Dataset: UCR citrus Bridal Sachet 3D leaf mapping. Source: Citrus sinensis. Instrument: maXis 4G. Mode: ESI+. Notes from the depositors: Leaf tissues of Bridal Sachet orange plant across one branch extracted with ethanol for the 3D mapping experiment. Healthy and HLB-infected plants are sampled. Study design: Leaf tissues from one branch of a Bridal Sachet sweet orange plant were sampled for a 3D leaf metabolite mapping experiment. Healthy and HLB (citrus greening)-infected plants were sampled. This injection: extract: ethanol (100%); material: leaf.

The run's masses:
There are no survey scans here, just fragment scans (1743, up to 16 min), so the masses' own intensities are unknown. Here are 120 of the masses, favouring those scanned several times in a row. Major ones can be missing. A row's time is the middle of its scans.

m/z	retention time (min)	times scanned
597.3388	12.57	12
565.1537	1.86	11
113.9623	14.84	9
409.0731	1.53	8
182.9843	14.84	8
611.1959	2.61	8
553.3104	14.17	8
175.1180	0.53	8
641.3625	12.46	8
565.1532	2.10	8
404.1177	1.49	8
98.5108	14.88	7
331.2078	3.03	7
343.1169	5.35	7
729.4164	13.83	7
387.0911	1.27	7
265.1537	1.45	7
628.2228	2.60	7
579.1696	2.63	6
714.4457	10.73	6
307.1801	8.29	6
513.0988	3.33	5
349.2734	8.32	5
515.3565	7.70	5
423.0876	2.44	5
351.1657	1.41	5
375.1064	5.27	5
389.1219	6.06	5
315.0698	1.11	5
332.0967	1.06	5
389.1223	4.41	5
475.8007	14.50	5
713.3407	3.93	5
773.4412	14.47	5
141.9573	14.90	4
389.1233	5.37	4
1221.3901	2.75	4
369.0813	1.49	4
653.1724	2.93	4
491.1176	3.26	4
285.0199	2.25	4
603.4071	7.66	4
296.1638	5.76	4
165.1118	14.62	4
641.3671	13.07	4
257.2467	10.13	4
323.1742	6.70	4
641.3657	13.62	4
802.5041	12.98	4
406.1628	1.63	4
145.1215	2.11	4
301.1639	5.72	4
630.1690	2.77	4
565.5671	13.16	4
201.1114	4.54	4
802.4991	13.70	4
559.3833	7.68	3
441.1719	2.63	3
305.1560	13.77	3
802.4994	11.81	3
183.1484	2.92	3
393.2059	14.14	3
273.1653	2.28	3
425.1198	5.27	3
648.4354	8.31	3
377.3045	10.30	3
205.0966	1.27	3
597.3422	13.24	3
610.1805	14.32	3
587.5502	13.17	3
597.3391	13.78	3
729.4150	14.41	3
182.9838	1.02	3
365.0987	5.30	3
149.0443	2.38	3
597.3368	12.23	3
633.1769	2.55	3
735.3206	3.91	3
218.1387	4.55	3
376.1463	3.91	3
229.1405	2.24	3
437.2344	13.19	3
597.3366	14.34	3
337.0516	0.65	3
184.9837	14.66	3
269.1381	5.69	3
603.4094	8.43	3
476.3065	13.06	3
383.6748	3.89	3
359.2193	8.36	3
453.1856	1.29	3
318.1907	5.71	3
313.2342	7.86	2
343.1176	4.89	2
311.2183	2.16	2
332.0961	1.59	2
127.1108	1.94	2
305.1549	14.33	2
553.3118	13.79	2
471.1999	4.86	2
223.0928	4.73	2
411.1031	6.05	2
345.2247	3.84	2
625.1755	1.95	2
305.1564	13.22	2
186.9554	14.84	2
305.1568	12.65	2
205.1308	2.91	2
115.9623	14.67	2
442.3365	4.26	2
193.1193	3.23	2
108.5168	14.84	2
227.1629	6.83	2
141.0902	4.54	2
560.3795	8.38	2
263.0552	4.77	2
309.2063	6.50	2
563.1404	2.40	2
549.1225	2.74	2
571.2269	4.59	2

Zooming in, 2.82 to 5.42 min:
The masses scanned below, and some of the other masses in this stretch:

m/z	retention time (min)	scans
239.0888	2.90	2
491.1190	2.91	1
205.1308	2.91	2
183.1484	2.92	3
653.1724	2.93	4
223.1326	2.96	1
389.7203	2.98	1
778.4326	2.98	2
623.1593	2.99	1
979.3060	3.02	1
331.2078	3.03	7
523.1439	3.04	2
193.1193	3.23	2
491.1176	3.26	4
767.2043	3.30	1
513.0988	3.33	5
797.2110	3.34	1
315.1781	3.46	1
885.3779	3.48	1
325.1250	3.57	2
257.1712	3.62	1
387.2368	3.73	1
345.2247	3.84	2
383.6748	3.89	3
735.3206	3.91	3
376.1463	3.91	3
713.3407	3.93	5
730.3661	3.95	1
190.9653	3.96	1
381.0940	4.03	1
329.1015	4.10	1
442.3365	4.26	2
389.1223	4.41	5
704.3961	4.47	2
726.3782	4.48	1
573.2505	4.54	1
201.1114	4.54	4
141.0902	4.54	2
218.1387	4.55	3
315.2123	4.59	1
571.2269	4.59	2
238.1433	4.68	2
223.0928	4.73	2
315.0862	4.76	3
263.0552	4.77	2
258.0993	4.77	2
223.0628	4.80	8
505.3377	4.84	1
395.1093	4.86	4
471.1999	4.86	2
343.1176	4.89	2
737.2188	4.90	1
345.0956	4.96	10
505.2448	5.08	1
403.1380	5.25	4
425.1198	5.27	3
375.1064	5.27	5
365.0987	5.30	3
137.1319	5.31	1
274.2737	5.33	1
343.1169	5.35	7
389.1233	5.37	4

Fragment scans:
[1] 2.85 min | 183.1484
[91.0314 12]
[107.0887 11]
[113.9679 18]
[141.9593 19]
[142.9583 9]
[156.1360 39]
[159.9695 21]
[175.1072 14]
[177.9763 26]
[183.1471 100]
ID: Composition C10H19N2O+; not identified further. A better scan would help confirm this. Much of the strong signal is not assigned to this ion.

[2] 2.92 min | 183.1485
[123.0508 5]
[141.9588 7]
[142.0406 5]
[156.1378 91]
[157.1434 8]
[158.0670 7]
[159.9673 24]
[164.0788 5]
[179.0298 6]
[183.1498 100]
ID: C10H19N2O+; most likely C10H18N2O as [M+H]+. No structure assigned. A better scan would help confirm this.
Assigned peaks:
- 156.1378 = C9H18NO+ loss of HCN
- 183.1498 = C10H19N2O+ (precursor)

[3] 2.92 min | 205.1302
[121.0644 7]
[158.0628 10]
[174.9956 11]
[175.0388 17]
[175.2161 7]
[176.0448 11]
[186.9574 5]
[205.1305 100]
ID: Comes out with scan 2, and the two masses fit one molecule, C10H18N2O, as [M+H]+ there and [M+Na]+ here. That would make the ion C10H18N2NaO+.

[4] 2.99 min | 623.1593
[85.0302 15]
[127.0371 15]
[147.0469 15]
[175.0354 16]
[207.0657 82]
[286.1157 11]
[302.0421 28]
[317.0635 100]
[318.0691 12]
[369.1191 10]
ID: C28H31O16+; most likely C28H30O16 as [M+H]+. No structure assigned. A better scan would help confirm this.
Assigned peaks:
- 207.0657 = C11H11O4+
- 302.0421 = C15H10O7+•
- 317.0635 = C16H13O7+
- 369.1191 = C17H21O9+

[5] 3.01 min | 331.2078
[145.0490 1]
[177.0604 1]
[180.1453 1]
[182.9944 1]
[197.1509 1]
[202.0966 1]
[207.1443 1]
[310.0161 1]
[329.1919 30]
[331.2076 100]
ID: Tentative composition C15H32NaO6+. This ion alone may not settle the call.

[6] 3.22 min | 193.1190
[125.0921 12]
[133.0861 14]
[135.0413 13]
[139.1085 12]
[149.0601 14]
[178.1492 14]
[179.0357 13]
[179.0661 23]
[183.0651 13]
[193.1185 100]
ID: Composition C10H18NaO2+; not identified further. This ion alone may not settle the call.

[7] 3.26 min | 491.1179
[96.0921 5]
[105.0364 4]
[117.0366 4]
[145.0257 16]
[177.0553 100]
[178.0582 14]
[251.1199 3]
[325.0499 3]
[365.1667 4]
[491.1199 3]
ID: Tentative composition C23H23O12+. A better scan would help confirm this.

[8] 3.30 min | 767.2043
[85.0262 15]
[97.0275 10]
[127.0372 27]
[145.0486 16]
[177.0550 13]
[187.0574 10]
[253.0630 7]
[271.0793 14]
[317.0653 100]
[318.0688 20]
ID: C34H39O20+; most likely C34H38O20 as [M+H]+. No structure assigned. A better scan would help confirm this.
Assigned peaks:
- 97.0275 = C5H5O2+
- 145.0486 = C6H9O4+
- 177.0550 = C10H9O3+
- 271.0793 = C12H15O7+
- 317.0653 = C16H13O7+

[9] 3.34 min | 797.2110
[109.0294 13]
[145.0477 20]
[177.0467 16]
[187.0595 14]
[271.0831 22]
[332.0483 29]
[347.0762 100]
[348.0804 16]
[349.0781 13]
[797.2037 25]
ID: Composition C35H41O21+; not identified further. A better scan would help confirm this.

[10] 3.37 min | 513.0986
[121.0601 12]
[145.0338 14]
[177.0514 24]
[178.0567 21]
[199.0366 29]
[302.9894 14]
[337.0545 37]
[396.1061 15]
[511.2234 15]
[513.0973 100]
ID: Tentative composition C23H22NaO12+. A better scan would help confirm this.

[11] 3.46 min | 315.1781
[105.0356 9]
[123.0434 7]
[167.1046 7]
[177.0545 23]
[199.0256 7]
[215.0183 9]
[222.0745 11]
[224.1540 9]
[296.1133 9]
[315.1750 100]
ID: Formula: undetermined. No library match.

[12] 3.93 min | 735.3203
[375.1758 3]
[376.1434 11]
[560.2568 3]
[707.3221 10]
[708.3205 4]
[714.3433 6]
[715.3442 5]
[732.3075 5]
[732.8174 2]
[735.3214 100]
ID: Tentatively Citrusin II, CC1NC(=O)C2CCCN2C(=O)CNC(=O)CNC(=O)C(Cc2c[nH]c3ccccc23)NC(=O)C(Cc2ccccc2)NC(=O)C2CCCN2C1=O or a related isomer (C37H44N8O7, [M+Na]+). A better scan would help confirm this.
Assigned peaks:
- 707.3221 = C36H44N8NaO6+ loss of CO
- 735.3214 = C37H44N8NaO7+ (precursor)

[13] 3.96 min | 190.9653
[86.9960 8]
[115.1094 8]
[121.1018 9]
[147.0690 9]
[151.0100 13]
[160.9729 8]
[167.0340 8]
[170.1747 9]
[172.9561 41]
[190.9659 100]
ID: C7H5Cl2O2+; most likely C7H4Cl2O2 as [M+H]+. No structure assigned.

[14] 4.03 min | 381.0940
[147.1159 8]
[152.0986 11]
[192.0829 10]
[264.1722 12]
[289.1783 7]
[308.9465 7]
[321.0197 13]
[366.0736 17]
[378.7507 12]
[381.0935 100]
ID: Tentative composition C19H18NaO7+. A better scan would help confirm this.

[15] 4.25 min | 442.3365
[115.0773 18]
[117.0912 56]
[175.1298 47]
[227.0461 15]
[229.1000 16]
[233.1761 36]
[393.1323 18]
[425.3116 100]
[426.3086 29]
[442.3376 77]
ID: Tentative composition C21H48NO8+.

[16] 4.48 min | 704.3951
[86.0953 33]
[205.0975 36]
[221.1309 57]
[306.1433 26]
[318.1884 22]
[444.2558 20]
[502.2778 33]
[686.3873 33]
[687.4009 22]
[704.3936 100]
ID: C34H54N7O9+; most likely C34H53N7O9 as [M+H]+. No structure assigned. A better scan would help confirm this.
Assigned peaks:
- 86.0953 = C5H12N+
- 205.0975 = C11H13N2O2+
- 221.1309 = C17H17+
- 686.3873 = C34H52N7O8+ loss of H2O
- 704.3936 = C34H54N7O9+ (precursor)

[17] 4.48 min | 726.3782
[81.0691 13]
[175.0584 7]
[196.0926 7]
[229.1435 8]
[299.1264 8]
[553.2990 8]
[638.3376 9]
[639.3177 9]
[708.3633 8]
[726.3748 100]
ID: Appears at about the same time as scan 16, and together they fit one molecule, C34H53N7O9, as [M+H]+ there and [M+Na]+ here. So this ion is probably C34H53N7NaO9+.
Assigned peaks:
- 81.0691 = C6H9+
- 639.3177 = C31H46N5NaO8+•
- 708.3633 = C34H51N7NaO8+ loss of H2O
- 726.3748 = C34H53N7NaO9+ (precursor)

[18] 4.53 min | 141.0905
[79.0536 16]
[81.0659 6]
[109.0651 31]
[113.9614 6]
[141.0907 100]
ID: C8H13O2+; most likely C8H12O2 as [M+H]+. No structure assigned.
Structure candidates for C8H12O2 [M+H]+, most likely first:
- 2-methoxy-3-methylcyclohex-2-en-1-one, COC1=C(C)CCCC1=O (6%)
- 2-methoxy-5-methylcyclohexa-1,5-dien-1-ol, COC1=C(O)C=C(C)CC1 (5%)
- other (89%)
Assigned peaks:
- 79.0536 = C6H7+ loss of C2H6O2
- 109.0651 = C7H9O+ loss of CH4O
- 141.0907 = C8H13O2+ (precursor)

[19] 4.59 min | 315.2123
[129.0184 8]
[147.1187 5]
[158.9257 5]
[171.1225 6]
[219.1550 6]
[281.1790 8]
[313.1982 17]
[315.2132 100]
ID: Composition C15H32NaO5+; not identified further. This ion alone may not settle the call.

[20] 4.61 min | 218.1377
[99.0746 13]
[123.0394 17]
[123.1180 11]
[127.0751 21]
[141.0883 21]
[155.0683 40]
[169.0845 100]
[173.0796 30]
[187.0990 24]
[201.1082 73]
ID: Composition C10H20NO4+; not identified further. A better scan would help confirm this.

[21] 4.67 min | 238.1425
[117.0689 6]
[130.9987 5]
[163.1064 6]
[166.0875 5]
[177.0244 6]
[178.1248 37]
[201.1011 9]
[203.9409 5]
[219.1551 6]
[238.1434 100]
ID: Tentative composition C13H20NO3+.

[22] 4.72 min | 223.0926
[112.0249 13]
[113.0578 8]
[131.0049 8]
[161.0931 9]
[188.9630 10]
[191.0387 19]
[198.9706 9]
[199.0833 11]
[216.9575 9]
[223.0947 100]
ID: Tentative composition C10H16NaO4+. This ion alone may not settle the call.

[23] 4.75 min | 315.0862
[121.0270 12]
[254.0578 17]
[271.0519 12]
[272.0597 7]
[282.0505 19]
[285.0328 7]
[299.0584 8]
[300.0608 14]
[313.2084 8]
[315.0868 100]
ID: C17H15O6+; most likely C17H14O6 as [M+H]+. No structure assigned.

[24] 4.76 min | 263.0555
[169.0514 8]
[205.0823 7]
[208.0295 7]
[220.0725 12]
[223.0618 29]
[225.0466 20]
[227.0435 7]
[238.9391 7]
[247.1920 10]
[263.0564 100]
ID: Reads as siloxane background ion. A better scan would help confirm this.

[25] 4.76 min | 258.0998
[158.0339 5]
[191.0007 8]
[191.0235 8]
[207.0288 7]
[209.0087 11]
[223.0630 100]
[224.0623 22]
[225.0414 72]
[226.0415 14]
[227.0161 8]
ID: Reads as siloxane background ion.

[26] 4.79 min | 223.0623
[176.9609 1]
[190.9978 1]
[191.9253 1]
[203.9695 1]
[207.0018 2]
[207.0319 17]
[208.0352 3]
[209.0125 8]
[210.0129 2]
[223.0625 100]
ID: Reads as siloxane background ion.

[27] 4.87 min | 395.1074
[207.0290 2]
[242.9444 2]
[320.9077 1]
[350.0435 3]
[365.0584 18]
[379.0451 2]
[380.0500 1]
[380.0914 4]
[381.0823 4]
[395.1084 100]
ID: Composition C20H20NaO7+; not identified further. A better scan would help confirm this.

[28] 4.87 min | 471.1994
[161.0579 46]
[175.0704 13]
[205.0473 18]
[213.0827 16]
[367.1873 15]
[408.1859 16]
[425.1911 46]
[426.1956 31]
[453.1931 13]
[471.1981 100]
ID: Tentative composition C26H31O8+. A better scan would help confirm this.

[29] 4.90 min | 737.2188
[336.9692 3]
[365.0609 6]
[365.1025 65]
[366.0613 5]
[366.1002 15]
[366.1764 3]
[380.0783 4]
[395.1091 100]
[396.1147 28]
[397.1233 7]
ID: Tentative composition C32H42NaO18+. A better scan would help confirm this.

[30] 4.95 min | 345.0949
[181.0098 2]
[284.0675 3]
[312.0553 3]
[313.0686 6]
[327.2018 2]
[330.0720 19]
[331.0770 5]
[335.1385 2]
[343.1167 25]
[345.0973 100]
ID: Composition C18H17O7+; not identified further. A better scan would help confirm this.

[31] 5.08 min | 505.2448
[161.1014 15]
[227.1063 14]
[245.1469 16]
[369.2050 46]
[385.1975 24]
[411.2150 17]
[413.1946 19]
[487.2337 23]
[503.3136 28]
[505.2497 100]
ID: Neutral losses: H2O to 487.2337. Formula: undetermined. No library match.

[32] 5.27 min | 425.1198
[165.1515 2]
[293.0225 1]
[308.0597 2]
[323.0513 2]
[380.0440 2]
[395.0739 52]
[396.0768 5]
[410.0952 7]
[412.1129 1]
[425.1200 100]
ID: [M+Na]+ of C21H22O8; best candidate, uncertain: Nobiletin, COc1ccc(-c2cc(=O)c3c(OC)c(OC)c(OC)c(OC)c3o2)cc1OC. Class: Flavonoids.
Structure candidates for C21H22O8 [M+Na]+, most likely first:
- Nobiletin, COc1ccc(-c2cc(=O)c3c(OC)c(OC)c(OC)c(OC)c3o2)cc1OC (69%)
- other (31%)
Assigned peaks:
- 395.0739 = C19H16NaO8+ loss of C2H6
- 410.0952 = C20H19NaO8+•
- 425.1200 = C21H22NaO8+ (precursor)

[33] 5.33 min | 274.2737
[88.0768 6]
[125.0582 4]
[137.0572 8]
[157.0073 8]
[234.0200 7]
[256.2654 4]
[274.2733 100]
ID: Tentative composition C16H36NO2+.

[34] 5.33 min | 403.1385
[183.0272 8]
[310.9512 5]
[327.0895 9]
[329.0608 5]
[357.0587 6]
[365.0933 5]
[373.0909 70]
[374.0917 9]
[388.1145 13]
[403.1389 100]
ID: Appears at about the same time as scan 32, and together they fit one molecule, C21H22O8, as [M+Na]+ there and [M+H]+ here. Tentatively Nobiletin, COc1ccc(-c2cc(=O)c3c(OC)c(OC)c(OC)c(OC)c3o2)cc1OC or a related isomer (C21H22O8, [M+H]+). Class: Flavonoids.
Structure candidates for C21H22O8 [M+H]+, most likely first:
- Nobiletin, COc1ccc(-c2cc(=O)c3c(OC)c(OC)c(OC)c(OC)c3o2)cc1OC (10%)
- COc1ccc(OC)c(-c2cc(=O)c3c(OC)c(OC)c(OC)c(OC)c3o2)c1 (7%)
- Hexamethylquercetagetin, COc1ccc(-c2oc3cc(OC)c(OC)c(OC)c3c(=O)c2OC)cc1OC (4%)
- other (79%)
Assigned peaks:
- 183.0272 = C8H7O5+
- 373.0909 = C19H17O8+ loss of C2H6
- 388.1145 = C20H20O8+•
- 403.1389 = C21H23O8+ (precursor)

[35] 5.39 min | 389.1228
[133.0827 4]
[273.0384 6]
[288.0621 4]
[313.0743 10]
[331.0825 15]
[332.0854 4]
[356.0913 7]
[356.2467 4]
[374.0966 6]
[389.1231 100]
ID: Composition C20H21O8+; not identified further.

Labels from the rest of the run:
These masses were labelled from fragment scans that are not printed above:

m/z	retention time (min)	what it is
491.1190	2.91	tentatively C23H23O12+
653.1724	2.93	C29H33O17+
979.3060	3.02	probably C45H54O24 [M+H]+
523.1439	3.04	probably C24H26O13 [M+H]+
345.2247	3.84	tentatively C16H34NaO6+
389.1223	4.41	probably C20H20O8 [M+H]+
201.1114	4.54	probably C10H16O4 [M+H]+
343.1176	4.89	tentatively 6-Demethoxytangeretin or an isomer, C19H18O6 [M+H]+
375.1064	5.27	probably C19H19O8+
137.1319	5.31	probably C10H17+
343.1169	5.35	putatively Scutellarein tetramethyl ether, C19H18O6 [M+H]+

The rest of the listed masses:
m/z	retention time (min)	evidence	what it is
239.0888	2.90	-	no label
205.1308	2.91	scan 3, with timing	probably [M+Na]+ of the molecule that gives 183.1484 (C10H18N2O)
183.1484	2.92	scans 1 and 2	probably C10H18N2O [M+H]+
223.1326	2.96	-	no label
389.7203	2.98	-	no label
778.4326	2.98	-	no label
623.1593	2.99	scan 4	probably C28H30O16 [M+H]+
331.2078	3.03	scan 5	tentatively C15H32NaO6+
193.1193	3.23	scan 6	probably C10H18NaO2+
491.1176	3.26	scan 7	tentatively C23H23O12+
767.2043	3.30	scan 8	probably C34H38O20 [M+H]+
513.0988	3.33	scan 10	tentatively C23H22NaO12+
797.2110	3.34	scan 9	probably C35H41O21+
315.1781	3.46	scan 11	no label
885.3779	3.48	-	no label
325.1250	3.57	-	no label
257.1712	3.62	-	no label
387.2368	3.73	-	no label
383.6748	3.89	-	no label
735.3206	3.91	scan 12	tentatively Citrusin II or an isomer, C37H44N8O7 [M+Na]+
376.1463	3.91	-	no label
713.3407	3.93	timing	probably [M+H]+ of the molecule that gives 735.3206 (tentatively Citrusin II or an isomer)
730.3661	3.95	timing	probably [M+NH4]+ of the molecule that gives 735.3206 (tentatively Citrusin II or an isomer)
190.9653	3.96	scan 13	probably C7H4Cl2O2 [M+H]+
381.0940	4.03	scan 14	tentatively C19H18NaO7+
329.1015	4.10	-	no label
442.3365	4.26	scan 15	tentatively C21H48NO8+
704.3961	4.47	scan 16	probably C34H53N7O9 [M+H]+
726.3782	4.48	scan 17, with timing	probably [M+Na]+ of the molecule that gives 704.3961 (C34H53N7O9)
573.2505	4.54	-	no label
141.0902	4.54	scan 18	probably C8H12O2 [M+H]+
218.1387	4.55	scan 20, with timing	probably [M+NH4]+ of the molecule that gives 201.1114 (C10H16O4)
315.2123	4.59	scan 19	probably C15H32NaO5+
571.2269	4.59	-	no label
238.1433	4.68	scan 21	tentatively C13H20NO3+
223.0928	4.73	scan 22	tentatively C10H16NaO4+
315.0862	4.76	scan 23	probably C17H14O6 [M+H]+
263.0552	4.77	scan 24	probably a siloxane background ion
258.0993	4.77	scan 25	probably a siloxane background ion
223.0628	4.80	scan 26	probably a siloxane background ion
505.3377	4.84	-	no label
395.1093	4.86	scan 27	probably C20H20NaO7+
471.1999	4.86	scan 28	tentatively C26H31O8+
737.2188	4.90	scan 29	tentatively C32H42NaO18+
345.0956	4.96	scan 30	probably C18H17O7+
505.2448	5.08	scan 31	no label
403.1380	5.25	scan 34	tentatively Nobiletin or an isomer, C21H22O8 [M+H]+
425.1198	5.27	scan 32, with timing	probably [M+Na]+ of the molecule that gives 403.1380 (tentatively Nobiletin or an isomer)
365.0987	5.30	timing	probably [M+Na]+ of the molecule that gives 343.1169 (putatively Scutellarein tetramethyl ether)
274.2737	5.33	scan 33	tentatively C16H36NO2+
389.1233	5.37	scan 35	probably C20H21O8+

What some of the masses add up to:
- At 2.92 min, 2 masses probably come from one molecule, C10H18N2O: 183.1484 [M+H]+ and 205.1308 [M+Na]+.
- At 3.91 min, 3 masses probably come from one molecule, tentatively Citrusin II or an isomer (C37H44N8O7): 735.3206 [M+Na]+, 713.3407 [M+H]+ and 730.3661 [M+NH4]+.
- At 4.47 min, 2 masses probably come from one molecule, C34H53N7O9: 704.3961 [M+H]+ and 726.3782 [M+Na]+.
- At 4.54 min, 2 masses probably come from one molecule, C10H16O4: 201.1114 [M+H]+ and 218.1387 [M+NH4]+.
- At 5.25 min, 2 masses probably come from one molecule, tentatively Nobiletin or an isomer (C21H22O8): 403.1380 [M+H]+ and 425.1198 [M+Na]+.
- At 5.35 min, 2 masses probably come from one molecule, putatively Scutellarein tetramethyl ether (C19H18O6): 343.1169 [M+H]+ and 365.0987 [M+Na]+.